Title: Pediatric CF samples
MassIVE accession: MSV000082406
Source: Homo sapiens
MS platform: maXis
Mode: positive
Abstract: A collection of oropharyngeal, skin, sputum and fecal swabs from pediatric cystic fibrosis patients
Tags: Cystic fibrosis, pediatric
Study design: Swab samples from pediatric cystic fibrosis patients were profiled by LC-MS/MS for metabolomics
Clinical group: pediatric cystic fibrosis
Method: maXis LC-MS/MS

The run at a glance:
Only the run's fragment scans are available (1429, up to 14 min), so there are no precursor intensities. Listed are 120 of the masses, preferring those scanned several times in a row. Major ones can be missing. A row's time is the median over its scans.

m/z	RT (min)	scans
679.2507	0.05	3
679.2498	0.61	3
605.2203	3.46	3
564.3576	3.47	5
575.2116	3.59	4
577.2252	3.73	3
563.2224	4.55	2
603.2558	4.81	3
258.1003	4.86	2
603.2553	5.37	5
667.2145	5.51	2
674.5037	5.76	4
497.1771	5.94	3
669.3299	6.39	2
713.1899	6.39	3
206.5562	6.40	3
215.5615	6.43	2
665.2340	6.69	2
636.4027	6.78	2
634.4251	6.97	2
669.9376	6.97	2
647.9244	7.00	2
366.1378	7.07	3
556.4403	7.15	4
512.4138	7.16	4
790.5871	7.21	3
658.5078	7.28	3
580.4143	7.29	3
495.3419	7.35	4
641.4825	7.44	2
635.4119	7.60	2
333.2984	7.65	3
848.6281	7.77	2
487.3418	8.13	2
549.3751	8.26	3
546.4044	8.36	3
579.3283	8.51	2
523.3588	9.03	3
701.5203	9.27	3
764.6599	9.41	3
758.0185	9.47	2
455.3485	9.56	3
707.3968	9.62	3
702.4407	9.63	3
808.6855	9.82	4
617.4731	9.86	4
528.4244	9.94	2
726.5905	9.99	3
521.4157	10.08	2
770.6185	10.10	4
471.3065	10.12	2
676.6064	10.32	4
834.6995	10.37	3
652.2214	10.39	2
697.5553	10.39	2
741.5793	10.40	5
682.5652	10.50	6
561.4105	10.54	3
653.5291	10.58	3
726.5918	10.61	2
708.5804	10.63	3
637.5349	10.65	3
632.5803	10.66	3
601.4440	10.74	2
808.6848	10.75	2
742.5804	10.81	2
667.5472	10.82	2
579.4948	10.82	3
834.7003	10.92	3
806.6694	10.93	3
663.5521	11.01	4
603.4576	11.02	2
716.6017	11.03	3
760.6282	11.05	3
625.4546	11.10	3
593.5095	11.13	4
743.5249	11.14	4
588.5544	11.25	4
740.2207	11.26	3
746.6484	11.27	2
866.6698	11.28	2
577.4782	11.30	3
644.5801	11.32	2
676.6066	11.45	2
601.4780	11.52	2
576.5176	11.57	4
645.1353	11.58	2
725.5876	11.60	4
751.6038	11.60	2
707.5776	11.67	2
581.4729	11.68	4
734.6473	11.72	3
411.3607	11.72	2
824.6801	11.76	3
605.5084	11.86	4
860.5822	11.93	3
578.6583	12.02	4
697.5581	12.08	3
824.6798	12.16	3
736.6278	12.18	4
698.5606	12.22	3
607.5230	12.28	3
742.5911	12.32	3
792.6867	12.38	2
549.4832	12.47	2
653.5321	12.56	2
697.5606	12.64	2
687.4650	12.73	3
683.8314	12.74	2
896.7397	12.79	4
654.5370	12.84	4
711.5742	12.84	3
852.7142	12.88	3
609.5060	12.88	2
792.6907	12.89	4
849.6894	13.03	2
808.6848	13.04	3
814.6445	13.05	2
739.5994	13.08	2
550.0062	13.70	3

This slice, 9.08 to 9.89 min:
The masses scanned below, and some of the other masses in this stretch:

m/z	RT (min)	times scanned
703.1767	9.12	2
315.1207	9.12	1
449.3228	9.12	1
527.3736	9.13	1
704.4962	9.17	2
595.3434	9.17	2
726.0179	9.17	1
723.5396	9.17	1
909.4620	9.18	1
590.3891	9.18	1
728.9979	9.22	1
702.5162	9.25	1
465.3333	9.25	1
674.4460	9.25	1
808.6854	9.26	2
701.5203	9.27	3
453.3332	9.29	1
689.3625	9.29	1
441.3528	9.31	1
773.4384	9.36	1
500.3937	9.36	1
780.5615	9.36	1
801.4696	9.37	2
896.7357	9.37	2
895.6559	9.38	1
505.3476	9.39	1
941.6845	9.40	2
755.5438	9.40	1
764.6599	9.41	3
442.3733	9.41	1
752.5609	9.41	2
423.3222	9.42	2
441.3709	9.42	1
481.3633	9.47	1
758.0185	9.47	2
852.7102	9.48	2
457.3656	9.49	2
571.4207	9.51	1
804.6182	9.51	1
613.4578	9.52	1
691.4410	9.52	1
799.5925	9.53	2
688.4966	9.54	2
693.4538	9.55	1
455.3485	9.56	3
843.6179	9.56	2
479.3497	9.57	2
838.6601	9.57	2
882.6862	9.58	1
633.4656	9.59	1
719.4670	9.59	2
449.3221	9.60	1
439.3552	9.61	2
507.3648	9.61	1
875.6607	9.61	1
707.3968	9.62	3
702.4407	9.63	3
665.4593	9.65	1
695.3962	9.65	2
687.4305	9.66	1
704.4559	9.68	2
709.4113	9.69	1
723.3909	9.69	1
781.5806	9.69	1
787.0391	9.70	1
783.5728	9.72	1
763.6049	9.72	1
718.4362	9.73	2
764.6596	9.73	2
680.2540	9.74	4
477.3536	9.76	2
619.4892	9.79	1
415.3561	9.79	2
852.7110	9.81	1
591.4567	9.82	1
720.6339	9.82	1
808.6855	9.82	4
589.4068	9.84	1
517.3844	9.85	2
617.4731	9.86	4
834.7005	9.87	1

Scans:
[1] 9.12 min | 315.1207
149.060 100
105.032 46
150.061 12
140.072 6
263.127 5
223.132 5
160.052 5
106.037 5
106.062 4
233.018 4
Likely Diethylene glycol dibenzoate, O=C(OCCOCCOC(=O)c1ccccc1)c1ccccc1 or a close isomer (C18H18O5, [M+H]+). Confidence 0.87.
Assigned peaks:
- 149.060 = C9H9O2+
Structure candidates for C18H18O5 [M+H]+, most likely first:
- Diethylene glycol dibenzoate, O=C(OCCOCCOC(=O)c1ccccc1)c1ccccc1, p=0.49
- other, p=0.51

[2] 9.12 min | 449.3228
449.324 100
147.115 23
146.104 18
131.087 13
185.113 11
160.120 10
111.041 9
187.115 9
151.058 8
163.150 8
No annotation.

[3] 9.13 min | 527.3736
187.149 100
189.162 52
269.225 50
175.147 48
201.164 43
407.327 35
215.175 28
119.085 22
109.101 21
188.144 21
Small ions: 119.085 C9H11+, 109.101 C8H13+.

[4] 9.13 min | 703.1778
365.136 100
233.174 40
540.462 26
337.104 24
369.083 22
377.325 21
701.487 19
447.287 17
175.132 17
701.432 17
Unknown.

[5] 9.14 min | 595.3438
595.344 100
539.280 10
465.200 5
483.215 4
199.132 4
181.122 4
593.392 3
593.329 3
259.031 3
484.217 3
Mass differences fit C4H8 to 539.280.

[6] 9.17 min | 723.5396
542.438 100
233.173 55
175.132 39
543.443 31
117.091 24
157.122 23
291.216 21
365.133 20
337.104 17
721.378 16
Tentative composition C39H77N2NaO6P+. This spectrum alone may not be enough to confirm it.

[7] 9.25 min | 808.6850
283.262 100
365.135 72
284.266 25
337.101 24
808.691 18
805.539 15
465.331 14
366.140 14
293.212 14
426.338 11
No confident match or formula.

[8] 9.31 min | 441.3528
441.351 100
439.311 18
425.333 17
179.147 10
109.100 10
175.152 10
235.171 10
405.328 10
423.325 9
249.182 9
Unknown.

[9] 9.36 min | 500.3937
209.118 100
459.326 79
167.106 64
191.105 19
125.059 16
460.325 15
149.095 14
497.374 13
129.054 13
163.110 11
Tentative composition C28H54NO6+.

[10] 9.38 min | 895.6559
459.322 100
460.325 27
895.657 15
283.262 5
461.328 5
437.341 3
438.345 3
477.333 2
Tentative composition C60H88NaO4+. Confidence 0.53.
Assigned peaks:
- 283.262 = C18H35O2+
- 459.322 = C30H44NaO2+
- 895.657 = precursor

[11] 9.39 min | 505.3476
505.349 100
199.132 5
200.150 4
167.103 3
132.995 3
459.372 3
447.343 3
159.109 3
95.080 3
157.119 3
Tentative composition C28H50NaO6+. A better scan would help confirm this.

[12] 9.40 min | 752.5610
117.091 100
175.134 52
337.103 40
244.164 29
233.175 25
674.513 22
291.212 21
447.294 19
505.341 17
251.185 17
Tentative composition C43H79NO7P+. A better scan would help confirm this.

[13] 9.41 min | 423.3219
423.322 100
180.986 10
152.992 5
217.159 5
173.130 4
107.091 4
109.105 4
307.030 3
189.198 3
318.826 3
Tentative composition C27H44NaO2+. This ion alone may not settle the call.

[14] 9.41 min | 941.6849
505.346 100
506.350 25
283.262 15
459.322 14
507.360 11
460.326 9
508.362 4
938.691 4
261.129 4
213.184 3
Tentative composition C60H93O8+. Confidence 0.57.
Assigned peaks:
- 283.262 = C18H35O2+
- 459.322 = C32H43O2+
- 505.346 = C37H45O+
- 507.360 = C37H47O+

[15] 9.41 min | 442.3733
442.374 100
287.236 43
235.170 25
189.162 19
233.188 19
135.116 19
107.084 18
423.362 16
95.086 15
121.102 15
Tentative composition C30H49O2+. What was isolated is the M+1 isotope of that ion.

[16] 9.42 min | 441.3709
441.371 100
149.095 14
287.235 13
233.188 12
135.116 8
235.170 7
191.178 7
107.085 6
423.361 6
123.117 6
Likely 11-oxo-alpha-amyrin, CC1CCC2(C)CCC3(C)C(=CC(=O)C4C5(C)CCC(O)C(C)(C)C5CCC43C)C2C1C (C30H48O2, [M+H]+). Confidence 0.71. Likely class: Prenol lipids.
Assigned peaks:
- 107.085 = C8H11+
- 123.117 = C9H15+
- 135.116 = C10H15+
- 149.095 = C10H13O+
- 191.178 = C14H23+
- 235.170 = C15H23O2+
- 287.235 = C20H31O+
- 423.361 = C30H47O+ (loss of H2O)
- 441.371 = precursor
Structure candidates for C30H48O2 [M+H]+, most likely first:
- 11-oxo-alpha-amyrin, CC1CCC2(C)CCC3(C)C(=CC(=O)C4C5(C)CCC(O)C(C)(C)C5CCC43C)C2C1C, p=0.71
- 11-oxo-beta-amyrin, CC1(C)CCC2(C)CCC3(C)C(=CC(=O)C4C5(C)CCC(O)C(C)(C)C5CCC43C)C2C1, p=0.16
- other, p=0.13

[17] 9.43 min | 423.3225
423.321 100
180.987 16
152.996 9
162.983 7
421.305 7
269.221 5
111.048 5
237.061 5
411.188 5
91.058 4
Composition C27H44NaO2+; not identified further. This ion alone may not settle the call.

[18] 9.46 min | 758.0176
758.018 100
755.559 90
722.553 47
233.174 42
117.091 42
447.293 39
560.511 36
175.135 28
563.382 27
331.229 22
Small ions: 117.091 C6H13O2+.

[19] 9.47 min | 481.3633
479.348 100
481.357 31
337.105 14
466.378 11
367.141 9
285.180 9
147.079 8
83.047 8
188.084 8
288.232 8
Tentative composition C30H50NaO3+. This ion alone may not settle the call.

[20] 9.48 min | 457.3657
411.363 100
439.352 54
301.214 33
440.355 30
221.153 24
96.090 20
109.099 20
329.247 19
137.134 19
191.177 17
Composition C30H49O3+; not identified further.

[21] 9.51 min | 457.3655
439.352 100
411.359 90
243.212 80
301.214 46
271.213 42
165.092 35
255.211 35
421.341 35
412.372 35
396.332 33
Composition C30H49O3+; not identified further.

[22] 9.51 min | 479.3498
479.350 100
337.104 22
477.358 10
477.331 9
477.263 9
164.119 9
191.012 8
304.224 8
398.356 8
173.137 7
Tentative composition C30H48NaO3+. A better scan would help confirm this.

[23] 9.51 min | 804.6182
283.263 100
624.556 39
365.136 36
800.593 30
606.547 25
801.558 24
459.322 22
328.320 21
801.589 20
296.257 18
Mass differences fit C6H12O6 to 624.556.

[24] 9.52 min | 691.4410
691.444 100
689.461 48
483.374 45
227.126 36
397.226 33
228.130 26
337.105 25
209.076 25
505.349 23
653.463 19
Not annotated.

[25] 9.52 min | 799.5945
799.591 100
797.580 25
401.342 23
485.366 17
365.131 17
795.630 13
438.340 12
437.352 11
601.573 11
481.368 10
Tentative composition C44H84N2O8P+. This ion alone may not settle the call.

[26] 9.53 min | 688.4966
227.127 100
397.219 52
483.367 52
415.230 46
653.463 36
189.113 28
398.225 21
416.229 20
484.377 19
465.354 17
Tentative composition C37H70NO10+.
Assigned peaks:
- 227.127 = C12H19O4+
- 415.230 = C21H35O8+
- 416.229 = C20H34NO8+
- 483.367 = C28H51O6+
- 653.463 = C37H65O9+ (loss of H2O + NH3)

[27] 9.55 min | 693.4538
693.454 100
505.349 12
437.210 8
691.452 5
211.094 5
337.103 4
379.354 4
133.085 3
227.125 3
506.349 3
Tentative composition C37H66NaO10+.
Assigned peaks:
- 211.094 = C9H16NaO4+
- 227.125 = C10H20NaO4+
- 693.454 = precursor

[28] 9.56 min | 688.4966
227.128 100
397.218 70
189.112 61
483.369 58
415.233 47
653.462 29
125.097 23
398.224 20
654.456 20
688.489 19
Tentative composition C37H70NO10+.
Assigned peaks:
- 189.112 = C9H17O4+
- 227.128 = C12H19O4+
- 415.233 = C21H35O8+
- 653.462 = C37H65O9+ (loss of H2O + NH3)
- 654.456 = C36H64NO9+
- 688.489 = precursor

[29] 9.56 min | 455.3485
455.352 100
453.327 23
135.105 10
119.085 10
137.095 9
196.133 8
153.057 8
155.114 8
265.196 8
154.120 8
Tentative composition C30H47O3+. A better scan would help confirm this.

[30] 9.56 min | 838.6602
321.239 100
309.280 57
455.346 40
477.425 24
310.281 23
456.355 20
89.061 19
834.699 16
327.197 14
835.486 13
Not annotated.

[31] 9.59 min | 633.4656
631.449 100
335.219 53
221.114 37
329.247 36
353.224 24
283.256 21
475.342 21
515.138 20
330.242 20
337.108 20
Not annotated.

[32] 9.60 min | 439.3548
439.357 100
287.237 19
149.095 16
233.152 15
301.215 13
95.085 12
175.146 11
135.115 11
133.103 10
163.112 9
Composition C30H47O2+; not identified further.

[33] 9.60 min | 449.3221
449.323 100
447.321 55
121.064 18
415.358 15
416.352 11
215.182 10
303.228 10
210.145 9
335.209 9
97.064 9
Tentative composition C25H46NaO5+. This ion alone may not settle the call.

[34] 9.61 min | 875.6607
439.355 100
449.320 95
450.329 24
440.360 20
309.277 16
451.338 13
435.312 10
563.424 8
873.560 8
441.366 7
Tentative composition C50H92NaO10+. This ion alone may not settle the call. Confidence 0.55.
Assigned peaks:
- 451.338 = C25H48NaO5+
- 563.424 = C32H60NaO6+

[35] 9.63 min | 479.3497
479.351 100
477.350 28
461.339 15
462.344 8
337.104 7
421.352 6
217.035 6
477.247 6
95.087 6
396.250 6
Mass differences fit H2O to 461.339.

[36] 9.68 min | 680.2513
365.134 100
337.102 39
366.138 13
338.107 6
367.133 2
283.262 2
Ranked ion formulas (unconfirmed): C30H43NNaO15+, score 0.14.

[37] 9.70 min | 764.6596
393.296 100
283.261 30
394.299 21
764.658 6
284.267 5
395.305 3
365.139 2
Tentative composition C43H90NO9+. A better scan would help confirm this.

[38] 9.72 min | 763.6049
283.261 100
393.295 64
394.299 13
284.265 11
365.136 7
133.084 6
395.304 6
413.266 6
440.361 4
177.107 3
Composition C44H84NaO8+; not identified further. A better scan would help confirm this. Confidence 0.94.
Assigned peaks:
- 283.261 = C18H35O2+
- 393.295 = C22H42NaO4+

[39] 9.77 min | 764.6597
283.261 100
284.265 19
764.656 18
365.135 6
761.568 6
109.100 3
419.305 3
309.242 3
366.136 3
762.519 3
[M+NH4]+ of C43H86O9; a weak lead is CCCCCCCCCCCCCCCC(=O)OCCOCCOCCOCCOCCOCCOCCOCCCCCCCCCCCCC or something close to it. Confidence 0.51.
Assigned peaks:
- 283.261 = C18H35O2+
- 764.656 = precursor

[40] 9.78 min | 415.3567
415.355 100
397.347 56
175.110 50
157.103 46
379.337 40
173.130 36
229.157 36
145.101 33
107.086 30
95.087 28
Composition C28H47O2+; not identified further.

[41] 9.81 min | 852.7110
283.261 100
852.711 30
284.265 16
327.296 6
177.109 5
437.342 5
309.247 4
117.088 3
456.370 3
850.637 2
Tentative composition C47H98NO11+. Confidence 0.65.
Assigned peaks:
- 283.261 = C18H35O2+
- 437.342 = C30H45O2+
- 852.711 = precursor
Structure candidates for C47H94O11 [M+NH4]+, most likely first:
- CCCCCCCCCCCCCCCC(=O)OCCOCCOCCOCCOCCOCCOCCOCCOCCOCCCCCCCCCCCCC, p=0.35
- other, p=0.65

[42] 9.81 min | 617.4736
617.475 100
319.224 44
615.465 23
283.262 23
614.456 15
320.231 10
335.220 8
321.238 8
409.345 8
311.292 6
Tentative composition C38H65O6+. A better scan would help confirm this. Confidence 0.77.
Assigned peaks:
- 283.262 = C18H35O2+
- 319.224 = C20H31O3+
- 335.220 = C20H31O4+
- 409.345 = C29H45O+
- 617.475 = precursor

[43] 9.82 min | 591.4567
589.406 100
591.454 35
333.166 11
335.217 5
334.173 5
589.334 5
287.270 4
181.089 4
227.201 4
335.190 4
Tentative composition C34H64NaO6+. A better scan would help confirm this. Some main peaks are unassigned, so the spectrum may be mixed.

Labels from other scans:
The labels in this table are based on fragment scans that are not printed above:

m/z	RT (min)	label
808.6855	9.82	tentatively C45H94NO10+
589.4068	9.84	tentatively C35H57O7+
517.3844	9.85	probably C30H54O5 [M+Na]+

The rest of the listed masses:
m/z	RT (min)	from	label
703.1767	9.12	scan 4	unlabelled
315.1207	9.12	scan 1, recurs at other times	likely Diethylene glycol dibenzoate or an isomer, C18H18O5 [M+H]+, usually a lab contaminant (perhaps background, or a peak's tail)
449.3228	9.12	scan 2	unlabelled
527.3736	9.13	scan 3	unlabelled
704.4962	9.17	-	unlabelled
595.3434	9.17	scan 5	unlabelled
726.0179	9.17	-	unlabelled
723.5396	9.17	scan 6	tentatively C39H77N2NaO6P+
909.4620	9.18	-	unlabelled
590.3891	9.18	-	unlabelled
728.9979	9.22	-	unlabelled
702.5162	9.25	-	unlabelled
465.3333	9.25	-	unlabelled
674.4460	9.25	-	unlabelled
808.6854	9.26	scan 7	unlabelled
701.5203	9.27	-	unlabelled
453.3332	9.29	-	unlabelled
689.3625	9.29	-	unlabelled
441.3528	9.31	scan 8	unlabelled
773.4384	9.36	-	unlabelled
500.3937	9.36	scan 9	tentatively C28H54NO6+
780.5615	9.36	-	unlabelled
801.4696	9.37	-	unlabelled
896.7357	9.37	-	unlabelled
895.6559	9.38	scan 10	tentatively C60H88NaO4+
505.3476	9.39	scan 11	tentatively C28H50NaO6+
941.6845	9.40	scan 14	tentatively C60H93O8+
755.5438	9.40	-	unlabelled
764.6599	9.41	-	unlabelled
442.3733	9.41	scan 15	perhaps an isotope peak of C30H49O2+
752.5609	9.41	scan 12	tentatively C43H79NO7P+
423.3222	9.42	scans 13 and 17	tentatively C27H44NaO2+
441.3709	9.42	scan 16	likely 11-oxo-alpha-amyrin, C30H48O2 [M+H]+
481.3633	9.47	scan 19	tentatively C30H50NaO3+
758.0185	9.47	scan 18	unlabelled
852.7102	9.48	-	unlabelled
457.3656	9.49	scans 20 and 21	probably C30H49O3+
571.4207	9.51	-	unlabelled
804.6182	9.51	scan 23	unlabelled
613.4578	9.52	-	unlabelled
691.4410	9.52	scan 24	unlabelled
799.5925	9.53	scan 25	tentatively C44H84N2O8P+
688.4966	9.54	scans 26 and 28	tentatively C37H70NO10+
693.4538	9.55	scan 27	tentatively C37H66NaO10+
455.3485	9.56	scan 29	tentatively C30H47O3+
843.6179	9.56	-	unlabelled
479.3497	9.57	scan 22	tentatively C30H48NaO3+
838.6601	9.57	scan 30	unlabelled
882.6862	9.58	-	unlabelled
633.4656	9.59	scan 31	unlabelled
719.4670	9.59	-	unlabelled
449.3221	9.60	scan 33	tentatively C25H46NaO5+
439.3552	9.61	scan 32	probably C30H47O2+
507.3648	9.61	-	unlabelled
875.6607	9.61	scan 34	tentatively C50H92NaO10+
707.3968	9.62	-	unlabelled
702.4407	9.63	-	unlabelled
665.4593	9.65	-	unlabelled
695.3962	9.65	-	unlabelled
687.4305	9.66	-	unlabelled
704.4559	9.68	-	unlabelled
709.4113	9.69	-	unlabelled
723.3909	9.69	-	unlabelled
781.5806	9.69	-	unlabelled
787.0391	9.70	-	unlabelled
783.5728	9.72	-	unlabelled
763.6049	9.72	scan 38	probably C44H84NaO8+
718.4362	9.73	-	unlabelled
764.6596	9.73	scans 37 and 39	tentatively CCCCCCCCCCCCCCCC(=O)OCCOCCOCCOCCOCCOCCOCCOCCCCCCCCCCCCC or an isomer, C43H86O9 [M+NH4]+, usually a lab contaminant
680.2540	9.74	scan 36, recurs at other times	unlabelled (perhaps background, or a peak's tail)
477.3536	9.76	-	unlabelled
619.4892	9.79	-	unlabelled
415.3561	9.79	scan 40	probably C28H47O2+
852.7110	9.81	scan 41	tentatively C47H98NO11+
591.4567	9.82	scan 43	tentatively C34H64NaO6+ (the spectrum may be mixed)
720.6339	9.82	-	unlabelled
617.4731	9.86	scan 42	tentatively C38H65O6+
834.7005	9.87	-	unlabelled